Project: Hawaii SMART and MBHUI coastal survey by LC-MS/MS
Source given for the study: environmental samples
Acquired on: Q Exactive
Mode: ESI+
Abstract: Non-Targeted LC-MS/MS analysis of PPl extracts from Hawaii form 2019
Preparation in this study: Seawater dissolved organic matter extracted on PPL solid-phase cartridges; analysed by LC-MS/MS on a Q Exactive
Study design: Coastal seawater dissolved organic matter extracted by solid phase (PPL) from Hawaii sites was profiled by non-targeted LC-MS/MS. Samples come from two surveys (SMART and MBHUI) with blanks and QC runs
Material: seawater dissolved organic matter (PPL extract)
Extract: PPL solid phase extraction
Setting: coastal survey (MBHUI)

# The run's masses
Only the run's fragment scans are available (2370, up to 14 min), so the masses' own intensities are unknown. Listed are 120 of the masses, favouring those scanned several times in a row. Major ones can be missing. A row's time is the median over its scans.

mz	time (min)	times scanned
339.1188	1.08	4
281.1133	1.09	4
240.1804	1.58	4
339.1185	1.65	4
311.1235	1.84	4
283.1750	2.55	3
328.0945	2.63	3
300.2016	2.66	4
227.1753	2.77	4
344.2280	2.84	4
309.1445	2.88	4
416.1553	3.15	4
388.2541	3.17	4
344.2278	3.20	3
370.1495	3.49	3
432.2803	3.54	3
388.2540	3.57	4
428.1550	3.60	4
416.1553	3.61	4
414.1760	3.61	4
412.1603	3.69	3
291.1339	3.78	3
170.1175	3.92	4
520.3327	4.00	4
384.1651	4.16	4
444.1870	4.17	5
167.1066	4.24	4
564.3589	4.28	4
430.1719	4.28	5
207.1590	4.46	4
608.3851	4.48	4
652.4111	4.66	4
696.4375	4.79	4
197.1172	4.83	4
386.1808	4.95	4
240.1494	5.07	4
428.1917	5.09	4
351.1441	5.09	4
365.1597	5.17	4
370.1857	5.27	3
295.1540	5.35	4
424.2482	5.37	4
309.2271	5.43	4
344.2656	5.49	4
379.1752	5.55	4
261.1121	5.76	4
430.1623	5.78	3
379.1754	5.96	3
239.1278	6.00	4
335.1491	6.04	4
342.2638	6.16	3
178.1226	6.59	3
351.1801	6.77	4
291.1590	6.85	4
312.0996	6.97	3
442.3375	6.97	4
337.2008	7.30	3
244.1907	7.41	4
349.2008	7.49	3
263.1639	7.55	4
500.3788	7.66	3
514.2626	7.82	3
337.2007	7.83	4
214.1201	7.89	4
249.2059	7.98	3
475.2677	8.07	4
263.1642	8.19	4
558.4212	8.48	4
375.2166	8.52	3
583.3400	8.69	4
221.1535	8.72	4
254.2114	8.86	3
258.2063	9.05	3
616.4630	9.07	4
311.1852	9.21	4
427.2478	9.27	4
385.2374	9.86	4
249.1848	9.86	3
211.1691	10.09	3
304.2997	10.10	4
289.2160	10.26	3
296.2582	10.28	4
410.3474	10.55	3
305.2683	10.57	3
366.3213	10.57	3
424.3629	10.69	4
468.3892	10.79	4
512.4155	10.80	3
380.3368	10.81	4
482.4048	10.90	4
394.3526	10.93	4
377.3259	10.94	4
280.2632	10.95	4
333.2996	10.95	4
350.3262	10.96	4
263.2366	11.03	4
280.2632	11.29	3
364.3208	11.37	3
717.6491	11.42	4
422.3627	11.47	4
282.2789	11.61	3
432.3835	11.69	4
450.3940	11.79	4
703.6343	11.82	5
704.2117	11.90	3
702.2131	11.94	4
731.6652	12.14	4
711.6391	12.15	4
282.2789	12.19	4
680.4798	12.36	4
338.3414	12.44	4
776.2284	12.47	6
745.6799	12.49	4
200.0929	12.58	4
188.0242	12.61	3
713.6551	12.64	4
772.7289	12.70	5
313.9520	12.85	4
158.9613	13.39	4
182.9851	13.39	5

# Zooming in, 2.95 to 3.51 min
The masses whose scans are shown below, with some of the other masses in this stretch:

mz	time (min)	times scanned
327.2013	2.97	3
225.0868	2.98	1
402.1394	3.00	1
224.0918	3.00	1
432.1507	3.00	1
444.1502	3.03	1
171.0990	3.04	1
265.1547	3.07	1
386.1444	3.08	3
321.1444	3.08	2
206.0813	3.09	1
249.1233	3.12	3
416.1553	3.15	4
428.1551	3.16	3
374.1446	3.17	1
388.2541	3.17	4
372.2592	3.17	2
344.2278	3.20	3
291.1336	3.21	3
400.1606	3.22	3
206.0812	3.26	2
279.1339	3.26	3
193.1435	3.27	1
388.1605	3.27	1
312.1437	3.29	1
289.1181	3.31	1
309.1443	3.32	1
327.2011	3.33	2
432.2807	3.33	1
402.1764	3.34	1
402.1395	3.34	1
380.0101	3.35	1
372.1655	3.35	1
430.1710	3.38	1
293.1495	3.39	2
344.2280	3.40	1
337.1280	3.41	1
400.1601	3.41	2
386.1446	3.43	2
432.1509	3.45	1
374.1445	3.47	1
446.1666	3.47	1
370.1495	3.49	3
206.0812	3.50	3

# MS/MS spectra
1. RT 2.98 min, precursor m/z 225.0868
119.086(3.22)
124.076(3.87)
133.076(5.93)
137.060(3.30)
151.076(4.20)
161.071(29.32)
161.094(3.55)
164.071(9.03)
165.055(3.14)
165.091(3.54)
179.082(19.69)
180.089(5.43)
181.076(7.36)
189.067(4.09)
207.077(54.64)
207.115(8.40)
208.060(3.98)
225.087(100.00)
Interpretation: Likely formula C10H12N2O4 ([M+H]+, ion C10H13N2O4+). Estimated probability 0.93.
Assigned peaks:
  119.086 C9H11+
  124.076 C7H10NO+
  133.076 C8H9N2+ (C2H4O4 lost)
  137.060 C8H9O2+ (C2H4N2O2 lost)
  151.076 C9H11O2+ (CH2N2O2 lost)
  161.071 C9H9N2O+ (CH2O2 + H2O lost)
  164.071 C9H10NO2+ (CH3NO2 lost)
  165.055 C9H9O3+ (CH4N2O lost)
  179.082 C9H11N2O2+ (CH2O2 lost)
  189.067 C10H9N2O2+ (2 H2O lost)
  207.077 C10H11N2O3+ (H2O lost)
  208.060 C10H10NO4+ (NH3 lost)
  225.087 C10H13N2O4+ (precursor)

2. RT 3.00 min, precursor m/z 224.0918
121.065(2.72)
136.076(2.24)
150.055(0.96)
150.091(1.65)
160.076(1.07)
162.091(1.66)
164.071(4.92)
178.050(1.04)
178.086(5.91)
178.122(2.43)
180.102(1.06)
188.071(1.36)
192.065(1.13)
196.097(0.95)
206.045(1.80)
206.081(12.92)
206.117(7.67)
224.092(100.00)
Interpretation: Likely formula C11H13NO4 ([M+H]+, ion C11H14NO4+). Estimated probability 0.74.
Assigned peaks:
  121.065 C8H9O+
  136.076 C8H10NO+ (C3H4O3 lost)
  150.055 C8H8NO2+ (C3H6O2 lost)
  150.091 C9H12NO+ (C2H2O3 lost)
  160.076 C10H10NO+ (CH2O2 + H2O lost)
  162.091 C10H12NO+ (CH2O3 lost)
  164.071 C9H10NO2+ (C2H4O2 lost)
  178.050 C9H8NO3+ (C2H6O lost)
  178.086 C10H12NO2+ (CH2O2 lost)
  180.102 C10H14NO2+ (CO2 lost)
  188.071 C11H10NO2+ (2 H2O lost)
  192.065 C10H10NO3+ (CH4O lost)
  196.097 C10H14NO3+ (CO lost)
  206.081 C11H12NO3+ (H2O lost)
  224.092 C11H14NO4+ (precursor)

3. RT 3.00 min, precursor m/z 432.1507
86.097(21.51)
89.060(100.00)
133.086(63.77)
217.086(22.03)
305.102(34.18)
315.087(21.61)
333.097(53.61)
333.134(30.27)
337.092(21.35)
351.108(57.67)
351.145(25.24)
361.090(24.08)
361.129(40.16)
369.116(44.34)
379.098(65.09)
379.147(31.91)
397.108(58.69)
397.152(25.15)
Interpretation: Ion formula C18H26NO11+; adduct and structure open. Estimated probability 0.97.
Assigned peaks:
  89.060 C4H9O2+
  217.086 C13H13O3+
  305.102 C16H17O6+
  315.087 C17H15O6+
  333.097 C17H17O7+
  337.092 C16H17O8+
  351.108 C17H19O8+

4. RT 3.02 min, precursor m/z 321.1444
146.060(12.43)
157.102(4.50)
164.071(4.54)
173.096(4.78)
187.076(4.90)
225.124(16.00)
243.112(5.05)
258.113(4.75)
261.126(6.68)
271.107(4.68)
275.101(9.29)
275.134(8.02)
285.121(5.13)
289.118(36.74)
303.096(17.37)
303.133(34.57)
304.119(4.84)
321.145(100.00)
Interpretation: Ion formula C16H21N2O5+; adduct and structure open. Estimated probability 1.00.
Assigned peaks:
  146.060 C9H8NO+
  157.102 C12H13+
  164.071 C9H10NO2+
  173.096 C12H13O+
  187.076 C12H11O2+
  225.124 C11H17N2O3+ (C5H4O2 lost)
  258.113 C15H16NO3+ (CH5NO2 lost)
  289.118 C15H17N2O4+ (CH4O lost)
  304.119 C16H18NO5+ (NH3 lost)
  321.145 C16H21N2O5+ (precursor)

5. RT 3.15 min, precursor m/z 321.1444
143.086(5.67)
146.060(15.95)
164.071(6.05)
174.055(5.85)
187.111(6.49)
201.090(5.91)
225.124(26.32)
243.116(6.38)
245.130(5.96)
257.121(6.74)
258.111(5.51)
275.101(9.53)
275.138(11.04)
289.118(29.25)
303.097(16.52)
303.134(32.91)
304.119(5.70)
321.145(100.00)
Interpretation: Ion formula C16H21N2O5+; adduct and structure open. Estimated probability 1.00.
Assigned peaks:
  143.086 C11H11+
  146.060 C9H8NO+
  164.071 C9H10NO2+
  174.055 C10H8NO2+
  187.111 C13H15O+
  225.124 C11H17N2O3+ (C5H4O2 lost)
  245.130 C14H17N2O2+ (C2H4O3 lost)
  303.134 C16H19N2O4+ (H2O lost)
  304.119 C16H18NO5+ (NH3 lost)
  321.145 C16H21N2O5+ (precursor)

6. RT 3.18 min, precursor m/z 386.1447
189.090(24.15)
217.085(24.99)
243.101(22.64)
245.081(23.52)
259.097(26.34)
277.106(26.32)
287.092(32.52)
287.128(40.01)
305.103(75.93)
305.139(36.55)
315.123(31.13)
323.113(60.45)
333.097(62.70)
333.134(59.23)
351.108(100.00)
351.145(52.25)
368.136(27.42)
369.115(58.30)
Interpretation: Ion formula C17H24NO9+; adduct and structure open. Estimated probability 1.00.
Assigned peaks:
  217.085 C13H13O3+
  243.101 C15H15O3+
  245.081 C14H13O4+
  259.097 C15H15O4+
  287.092 C16H15O5+
  305.103 C16H17O6+
  323.113 C16H19O7+ (CH5NO2 lost)
  333.097 C17H17O7+ (2 H2O + NH3 lost)
  351.108 C17H19O8+ (H2O + NH3 lost)
  368.136 C17H22NO8+ (H2O lost)

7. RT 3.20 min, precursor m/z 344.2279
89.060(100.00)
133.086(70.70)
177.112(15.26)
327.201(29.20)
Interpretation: C14H30O8, seen as [M+NH4]+; assigned to heptaethylene glycol, OCCOCCOCCOCCOCCOCCOCCO. Estimated probability 0.96.
Structure candidates for C14H30O8 [M+NH4]+, most likely first:
  heptaethylene glycol, OCCOCCOCCOCCOCCOCCOCCO 96%
  something else 4%
Assigned peaks:
  89.060 C4H9O2+
  177.112 C8H17O4+
  327.201 C14H31O8+ (NH3 lost)

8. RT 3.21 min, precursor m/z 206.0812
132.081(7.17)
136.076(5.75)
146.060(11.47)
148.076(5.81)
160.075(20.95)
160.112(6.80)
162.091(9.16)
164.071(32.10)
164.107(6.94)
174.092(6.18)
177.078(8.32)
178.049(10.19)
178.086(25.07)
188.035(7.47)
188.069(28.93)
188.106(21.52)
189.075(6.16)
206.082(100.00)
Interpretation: Ion formula C11H12NO3+; adduct and structure open. Estimated probability 0.96.
Assigned peaks:
  132.081 C9H10N+ (C2H2O3 lost)
  136.076 C8H10NO+ (C3H2O2 lost)
  146.060 C9H8NO+ (C2H4O2 lost)
  148.076 C9H10NO+ (C2H2O2 lost)
  160.075 C10H10NO+ (CH2O2 lost)
  162.091 C10H12NO+ (CO2 lost)
  164.071 C9H10NO2+ (C2H2O lost)
  177.078 C10H11NO2+•
  206.082 C11H12NO3+ (precursor)

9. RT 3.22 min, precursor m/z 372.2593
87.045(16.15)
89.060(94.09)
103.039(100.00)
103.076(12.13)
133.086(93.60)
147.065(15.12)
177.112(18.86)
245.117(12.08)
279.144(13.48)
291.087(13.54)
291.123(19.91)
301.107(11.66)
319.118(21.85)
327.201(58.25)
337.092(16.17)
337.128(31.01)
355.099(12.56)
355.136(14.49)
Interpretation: Likely formula C16H34O8 ([M+NH4]+, ion C16H38NO8+). Estimated probability 0.90. Class: Organooxygen compounds.
Structure candidates for C16H34O8 [M+NH4]+, most likely first:
  CCOCCOCCOCCOCCOCCOCCOCCO 20%
  something else 80%
Assigned peaks:
  87.045 C4H7O2+
  89.060 C4H9O2+
  103.039 C4H7O3+
  103.076 C5H11O2+
  147.065 C6H11O4+
  177.112 C8H17O4+
  327.201 C14H31O8+ (C2H7N lost)

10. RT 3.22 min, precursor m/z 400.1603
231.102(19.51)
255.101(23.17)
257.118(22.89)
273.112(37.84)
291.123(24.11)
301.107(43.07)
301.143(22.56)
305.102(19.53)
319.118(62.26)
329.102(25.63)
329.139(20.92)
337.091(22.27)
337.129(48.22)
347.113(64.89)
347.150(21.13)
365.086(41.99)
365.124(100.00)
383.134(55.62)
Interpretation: Ion formula C18H26NO9+; adduct and structure open. Estimated probability 1.00.
Assigned peaks:
  231.102 C14H15O3+
  257.118 C16H17O3+
  273.112 C16H17O4+
  291.123 C16H19O5+
  301.107 C17H17O5+
  305.102 C16H17O6+
  319.118 C17H19O6+
  329.102 C18H17O6+
  337.129 C17H21O7+ (CH5NO2 lost)
  347.113 C18H19O7+ (2 H2O + NH3 lost)
  365.124 C18H21O8+ (H2O + NH3 lost)
  383.134 C18H23O9+ (NH3 lost)

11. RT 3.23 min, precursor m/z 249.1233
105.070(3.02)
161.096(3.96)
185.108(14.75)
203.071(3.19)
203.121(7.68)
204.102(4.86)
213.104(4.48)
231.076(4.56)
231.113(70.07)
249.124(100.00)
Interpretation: Formula only (level 4): C13H16N2O3, [M+H]+.
Assigned peaks:
  105.070 C8H9+
  161.096 C11H13O+ (C2H4N2O2 lost)
  185.108 C12H13N2+ (CH2O2 + H2O lost)
  203.071 C12H11O3+ (CH6N2 lost)
  204.102 C12H14NO2+ (CH3NO lost)
  231.113 C13H15N2O2+ (H2O lost)
  249.124 C13H17N2O3+ (precursor)

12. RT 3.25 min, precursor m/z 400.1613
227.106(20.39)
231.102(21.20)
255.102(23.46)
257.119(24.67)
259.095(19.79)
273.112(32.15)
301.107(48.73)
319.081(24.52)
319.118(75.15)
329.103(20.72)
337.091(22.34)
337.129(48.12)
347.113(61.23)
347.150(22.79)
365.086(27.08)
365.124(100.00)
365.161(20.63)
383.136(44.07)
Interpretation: Likely formula C18H22O9 ([M+NH4]+, ion C18H26NO9+). Estimated probability 0.96.
Assigned peaks:
  231.102 C14H15O3+
  255.102 C16H15O3+
  257.119 C16H17O3+
  273.112 C16H17O4+
  301.107 C17H17O5+
  319.081 C16H15O7+
  319.118 C17H19O6+
  329.103 C18H17O6+
  337.129 C17H21O7+ (CH5NO2 lost)
  347.113 C18H19O7+ (2 H2O + NH3 lost)
  365.124 C18H21O8+ (H2O + NH3 lost)

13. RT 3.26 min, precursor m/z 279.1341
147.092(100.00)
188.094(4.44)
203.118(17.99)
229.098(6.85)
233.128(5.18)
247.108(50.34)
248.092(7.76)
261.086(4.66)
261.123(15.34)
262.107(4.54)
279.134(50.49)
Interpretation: Likely formula C14H18N2O4 ([M+H]+, ion C14H19N2O4+). Estimated probability 0.77.
Structure candidates for C14H18N2O4 [M+H]+, most likely first:
  alpha-ribazole, Cc1cc2ncn(C3OC(CO)C(O)C3O)c2cc1C 12%
  something else 88%
Assigned peaks:
  147.092 C9H11N2+
  203.118 C12H15N2O+ (C2H4O3 lost)
  229.098 C13H13N2O2+
  247.108 C13H15N2O3+ (CH4O lost)
  248.092 C13H14NO4+ (CH5N lost)
  261.123 C14H17N2O3+ (H2O lost)
  262.107 C14H16NO4+ (NH3 lost)
  279.134 C14H19N2O4+ (precursor)

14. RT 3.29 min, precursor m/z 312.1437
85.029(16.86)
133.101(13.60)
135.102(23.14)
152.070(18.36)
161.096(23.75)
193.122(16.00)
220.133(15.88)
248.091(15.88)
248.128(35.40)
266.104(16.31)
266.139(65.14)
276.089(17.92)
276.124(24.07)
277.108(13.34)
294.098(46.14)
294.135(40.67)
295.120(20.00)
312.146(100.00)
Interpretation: Likely formula C15H21NO6 ([M+H]+, ion C15H22NO6+). Estimated probability 0.93.
Structure candidates for C15H21NO6 [M+H]+, most likely first:
  Domoic acid, CC(=CC=CC(C)C(=O)O)C1CNC(C(=O)O)C1CC(=O)O 19%
  something else 81%
Assigned peaks:
  85.029 C4H5O2+
  135.102 C6H15O3+
  152.070 C8H10NO2+
  161.096 C11H13O+
  193.122 C12H17O2+
  220.133 C13H18NO2+ (C2H4O4 lost)
  248.091 C13H14NO4+
  248.128 C14H18NO3+ (CH2O2 + H2O lost)
  266.139 C14H20NO4+ (CH2O2 lost)
  276.124 C15H18NO4+ (2 H2O lost)
  277.108 C15H17O5+ (H2O + NH3 lost)
  294.135 C15H20NO5+ (H2O lost)
  312.146 C15H22NO6+ (precursor)

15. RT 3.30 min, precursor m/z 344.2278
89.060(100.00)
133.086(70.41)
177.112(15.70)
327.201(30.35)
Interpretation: C14H30O8, seen as [M+NH4]+; assigned to heptaethylene glycol, OCCOCCOCCOCCOCCOCCOCCO. Estimated probability 0.96. Class: Organooxygen compounds.
Structure candidates for C14H30O8 [M+NH4]+, most likely first:
  heptaethylene glycol, OCCOCCOCCOCCOCCOCCOCCO 96%
  something else 4%
Assigned peaks:
  89.060 C4H9O2+
  177.112 C8H17O4+
  327.201 C14H31O8+ (NH3 lost)

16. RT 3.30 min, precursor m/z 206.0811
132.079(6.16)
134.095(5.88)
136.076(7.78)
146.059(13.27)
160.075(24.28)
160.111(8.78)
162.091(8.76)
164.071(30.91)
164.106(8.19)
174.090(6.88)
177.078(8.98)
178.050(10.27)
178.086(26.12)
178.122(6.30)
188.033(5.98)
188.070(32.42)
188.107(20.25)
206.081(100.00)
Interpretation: Ion formula C11H12NO3+; adduct and structure open. Estimated probability 0.99.
Assigned peaks:
  136.076 C8H10NO+ (C3H2O2 lost)
  160.075 C10H10NO+ (CH2O2 lost)
  162.091 C10H12NO+ (CO2 lost)
  164.071 C9H10NO2+ (C2H2O lost)
  177.078 C10H11NO2+•
  178.050 C9H8NO3+ (C2H4 lost)
  178.086 C10H12NO2+ (CO lost)
  188.070 C11H10NO2+ (H2O lost)
  206.081 C11H12NO3+ (precursor)

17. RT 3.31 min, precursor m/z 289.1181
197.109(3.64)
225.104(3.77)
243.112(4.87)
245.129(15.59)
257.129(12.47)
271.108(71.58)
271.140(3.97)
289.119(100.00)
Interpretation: Likely formula C15H16N2O4 ([M+H]+, ion C15H17N2O4+). Estimated probability 0.92.
Assigned peaks:
  245.129 C14H17N2O2+ (CO2 lost)
  271.108 C15H15N2O3+ (H2O lost)
  289.119 C15H17N2O4+ (precursor)

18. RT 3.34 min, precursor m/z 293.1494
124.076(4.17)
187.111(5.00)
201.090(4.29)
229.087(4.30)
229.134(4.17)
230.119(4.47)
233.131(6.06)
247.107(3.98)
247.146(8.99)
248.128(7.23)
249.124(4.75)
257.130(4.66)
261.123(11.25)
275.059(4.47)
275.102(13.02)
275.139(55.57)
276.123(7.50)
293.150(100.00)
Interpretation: Ion formula C15H21N2O4+; adduct and structure open. Estimated probability 0.98.
Assigned peaks:
  124.076 C7H10NO+
  229.087 C14H13O3+
  229.134 C14H17N2O+ (CH2O2 + H2O lost)
  230.119 C14H16NO2+ (CH5NO2 lost)
  248.128 C14H18NO3+ (CH3NO lost)
  249.124 C13H17N2O3+ (C2H4O lost)
  261.123 C14H17N2O3+ (CH4O lost)
  275.139 C15H19N2O3+ (H2O lost)
  276.123 C15H18NO4+ (NH3 lost)
  293.150 C15H21N2O4+ (precursor)

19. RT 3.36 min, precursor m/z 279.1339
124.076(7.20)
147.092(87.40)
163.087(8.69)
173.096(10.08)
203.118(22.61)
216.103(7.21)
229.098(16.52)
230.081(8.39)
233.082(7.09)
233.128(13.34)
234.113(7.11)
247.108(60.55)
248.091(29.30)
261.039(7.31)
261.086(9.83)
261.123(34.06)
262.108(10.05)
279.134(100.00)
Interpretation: Likely formula C14H18N2O4 ([M+H]+, ion C14H19N2O4+). Estimated probability 0.74.
Structure candidates for C14H18N2O4 [M+H]+, most likely first:
  alpha-ribazole, Cc1cc2ncn(C3OC(CO)C(O)C3O)c2cc1C 26%
  something else 74%
Assigned peaks:
  124.076 C7H10NO+
  147.092 C9H11N2+
  163.087 C9H11N2O+
  173.096 C12H13O+
  203.118 C12H15N2O+ (C2H4O3 lost)
  216.103 C13H14NO2+ (CH5NO2 lost)
  229.098 C13H13N2O2+
  230.081 C13H12NO3+
  233.082 C13H13O4+ (CH6N2 lost)
  233.128 C13H17N2O2+ (CH2O2 lost)
  234.113 C13H16NO3+ (CH3NO lost)
  247.108 C13H15N2O3+ (CH4O lost)
  248.091 C13H14NO4+ (CH5N lost)
  261.123 C14H17N2O3+ (H2O lost)
  262.108 C14H16NO4+ (NH3 lost)
  279.134 C14H19N2O4+ (precursor)

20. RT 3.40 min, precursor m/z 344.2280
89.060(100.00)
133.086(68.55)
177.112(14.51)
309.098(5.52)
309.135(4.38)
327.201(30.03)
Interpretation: [M+NH4]+ of C14H30O8: heptaethylene glycol, OCCOCCOCCOCCOCCOCCOCCO, or an isomer much like it. Estimated probability 0.90.
Structure candidates for C14H30O8 [M+NH4]+, most likely first:
  heptaethylene glycol, OCCOCCOCCOCCOCCOCCOCCO 15%
  something else 85%
Assigned peaks:
  89.060 C4H9O2+
  177.112 C8H17O4+
  327.201 C14H31O8+ (NH3 lost)

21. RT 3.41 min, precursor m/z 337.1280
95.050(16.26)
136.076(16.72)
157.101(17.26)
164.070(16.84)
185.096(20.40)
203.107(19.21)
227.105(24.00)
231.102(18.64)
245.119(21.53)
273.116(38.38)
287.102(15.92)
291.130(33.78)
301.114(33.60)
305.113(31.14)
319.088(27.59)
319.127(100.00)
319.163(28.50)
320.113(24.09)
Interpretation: Small ions: 157.101 C12H13+, 136.076 C8H10NO+, 95.050 C6H7O+. Possible markers: 136.076 (tyrosine immonium).

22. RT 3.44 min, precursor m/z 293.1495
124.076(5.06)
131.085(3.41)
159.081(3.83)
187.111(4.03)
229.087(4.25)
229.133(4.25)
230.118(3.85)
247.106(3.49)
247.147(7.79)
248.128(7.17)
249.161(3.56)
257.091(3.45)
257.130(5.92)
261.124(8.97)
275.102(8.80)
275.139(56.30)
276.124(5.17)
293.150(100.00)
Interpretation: Ion formula C15H21N2O4+; adduct and structure open. Estimated probability 1.00.
Assigned peaks:
  124.076 C7H10NO+
  131.085 C10H11+
  159.081 C11H11O+
  187.111 C13H15O+
  229.087 C14H13O3+
  229.133 C14H17N2O+ (CH2O2 + H2O lost)
  230.118 C14H16NO2+ (CH5NO2 lost)
  248.128 C14H18NO3+ (CH3NO lost)
  249.161 C14H21N2O2+ (CO2 lost)
  261.124 C14H17N2O3+ (CH4O lost)
  275.139 C15H19N2O3+ (H2O lost)
  276.124 C15H18NO4+ (NH3 lost)
  293.150 C15H21N2O4+ (precursor)

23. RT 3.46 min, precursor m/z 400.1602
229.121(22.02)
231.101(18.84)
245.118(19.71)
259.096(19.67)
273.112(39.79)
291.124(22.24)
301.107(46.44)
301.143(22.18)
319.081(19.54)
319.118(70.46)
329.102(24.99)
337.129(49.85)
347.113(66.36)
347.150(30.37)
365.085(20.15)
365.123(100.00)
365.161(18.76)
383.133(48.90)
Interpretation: Likely formula C18H22O9 ([M+NH4]+, ion C18H26NO9+). Estimated probability 0.96.
Assigned peaks:
  245.118 C15H17O3+
  259.096 C15H15O4+
  273.112 C16H17O4+
  291.124 C16H19O5+
  301.107 C17H17O5+
  319.081 C16H15O7+
  319.118 C17H19O6+
  329.102 C18H17O6+
  337.129 C17H21O7+ (CH5NO2 lost)
  347.113 C18H19O7+ (2 H2O + NH3 lost)
  365.123 C18H21O8+ (H2O + NH3 lost)
  383.133 C18H23O9+ (NH3 lost)

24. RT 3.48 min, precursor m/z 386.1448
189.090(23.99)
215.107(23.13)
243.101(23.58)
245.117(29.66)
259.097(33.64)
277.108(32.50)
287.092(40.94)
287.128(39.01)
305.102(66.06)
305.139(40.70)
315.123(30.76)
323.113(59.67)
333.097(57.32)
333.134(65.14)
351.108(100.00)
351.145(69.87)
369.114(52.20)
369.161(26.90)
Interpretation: Likely formula C17H20O9 ([M+NH4]+, ion C17H24NO9+). Estimated probability 0.94.
Assigned peaks:
  189.090 C12H13O2+
  215.107 C14H15O2+
  245.117 C15H17O3+
  259.097 C15H15O4+
  277.108 C15H17O5+
  287.092 C16H15O5+
  305.102 C16H17O6+
  323.113 C16H19O7+ (CH5NO2 lost)
  333.097 C17H17O7+ (2 H2O + NH3 lost)
  351.108 C17H19O8+ (H2O + NH3 lost)

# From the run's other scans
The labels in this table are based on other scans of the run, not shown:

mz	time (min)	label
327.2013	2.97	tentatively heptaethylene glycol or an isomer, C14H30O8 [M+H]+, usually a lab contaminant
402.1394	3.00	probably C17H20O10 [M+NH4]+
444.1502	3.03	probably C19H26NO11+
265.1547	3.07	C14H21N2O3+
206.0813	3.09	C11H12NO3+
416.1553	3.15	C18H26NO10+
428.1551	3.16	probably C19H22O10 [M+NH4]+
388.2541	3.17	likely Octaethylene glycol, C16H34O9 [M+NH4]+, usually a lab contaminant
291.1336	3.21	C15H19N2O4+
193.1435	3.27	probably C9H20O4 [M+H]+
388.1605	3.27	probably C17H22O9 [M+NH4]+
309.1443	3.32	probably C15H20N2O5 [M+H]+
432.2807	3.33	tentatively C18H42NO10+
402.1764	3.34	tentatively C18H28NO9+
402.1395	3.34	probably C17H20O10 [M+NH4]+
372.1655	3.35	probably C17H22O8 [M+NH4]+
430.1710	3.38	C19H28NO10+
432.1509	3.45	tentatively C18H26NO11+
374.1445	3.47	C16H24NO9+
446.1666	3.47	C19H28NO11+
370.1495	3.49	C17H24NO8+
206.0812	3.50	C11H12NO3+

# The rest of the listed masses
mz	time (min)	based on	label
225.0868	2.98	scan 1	probably C10H12N2O4 [M+H]+
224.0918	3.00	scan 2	probably C11H13NO4 [M+H]+
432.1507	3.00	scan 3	C18H26NO11+
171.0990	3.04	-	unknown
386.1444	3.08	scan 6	C17H24NO9+
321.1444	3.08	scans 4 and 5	C16H21N2O5+
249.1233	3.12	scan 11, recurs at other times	probably C13H16N2O3 [M+H]+ (perhaps background, or a peak's tail)
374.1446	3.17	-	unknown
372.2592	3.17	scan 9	probably C16H34O8 [M+NH4]+
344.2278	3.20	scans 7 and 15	heptaethylene glycol, C14H30O8 [M+NH4]+, usually a lab contaminant
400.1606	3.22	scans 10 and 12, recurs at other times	probably C18H22O9 [M+NH4]+ (perhaps background, or a peak's tail)
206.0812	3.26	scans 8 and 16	C11H12NO3+
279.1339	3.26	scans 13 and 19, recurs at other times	probably C14H18N2O4 [M+H]+ (perhaps background, or a peak's tail)
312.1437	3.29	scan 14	probably C15H21NO6 [M+H]+
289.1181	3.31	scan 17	probably C15H16N2O4 [M+H]+
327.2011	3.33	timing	probably [M+H]+ of the molecule that gives 344.2280 (heptaethylene glycol or an isomer), usually a lab contaminant
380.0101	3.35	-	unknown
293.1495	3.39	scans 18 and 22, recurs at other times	C15H21N2O4+ (perhaps background, or a peak's tail)
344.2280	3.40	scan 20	heptaethylene glycol or an isomer, C14H30O8 [M+NH4]+, usually a lab contaminant
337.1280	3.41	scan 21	unknown
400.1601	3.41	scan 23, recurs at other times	probably C18H22O9 [M+NH4]+ (perhaps background, or a peak's tail)
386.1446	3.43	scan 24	probably C17H20O9 [M+NH4]+

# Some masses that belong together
- At 3.40 min, 2 masses probably come from one molecule, heptaethylene glycol or an isomer (C14H30O8), usually a lab contaminant: 344.2280 [M+NH4]+ and 327.2011 [M+H]+.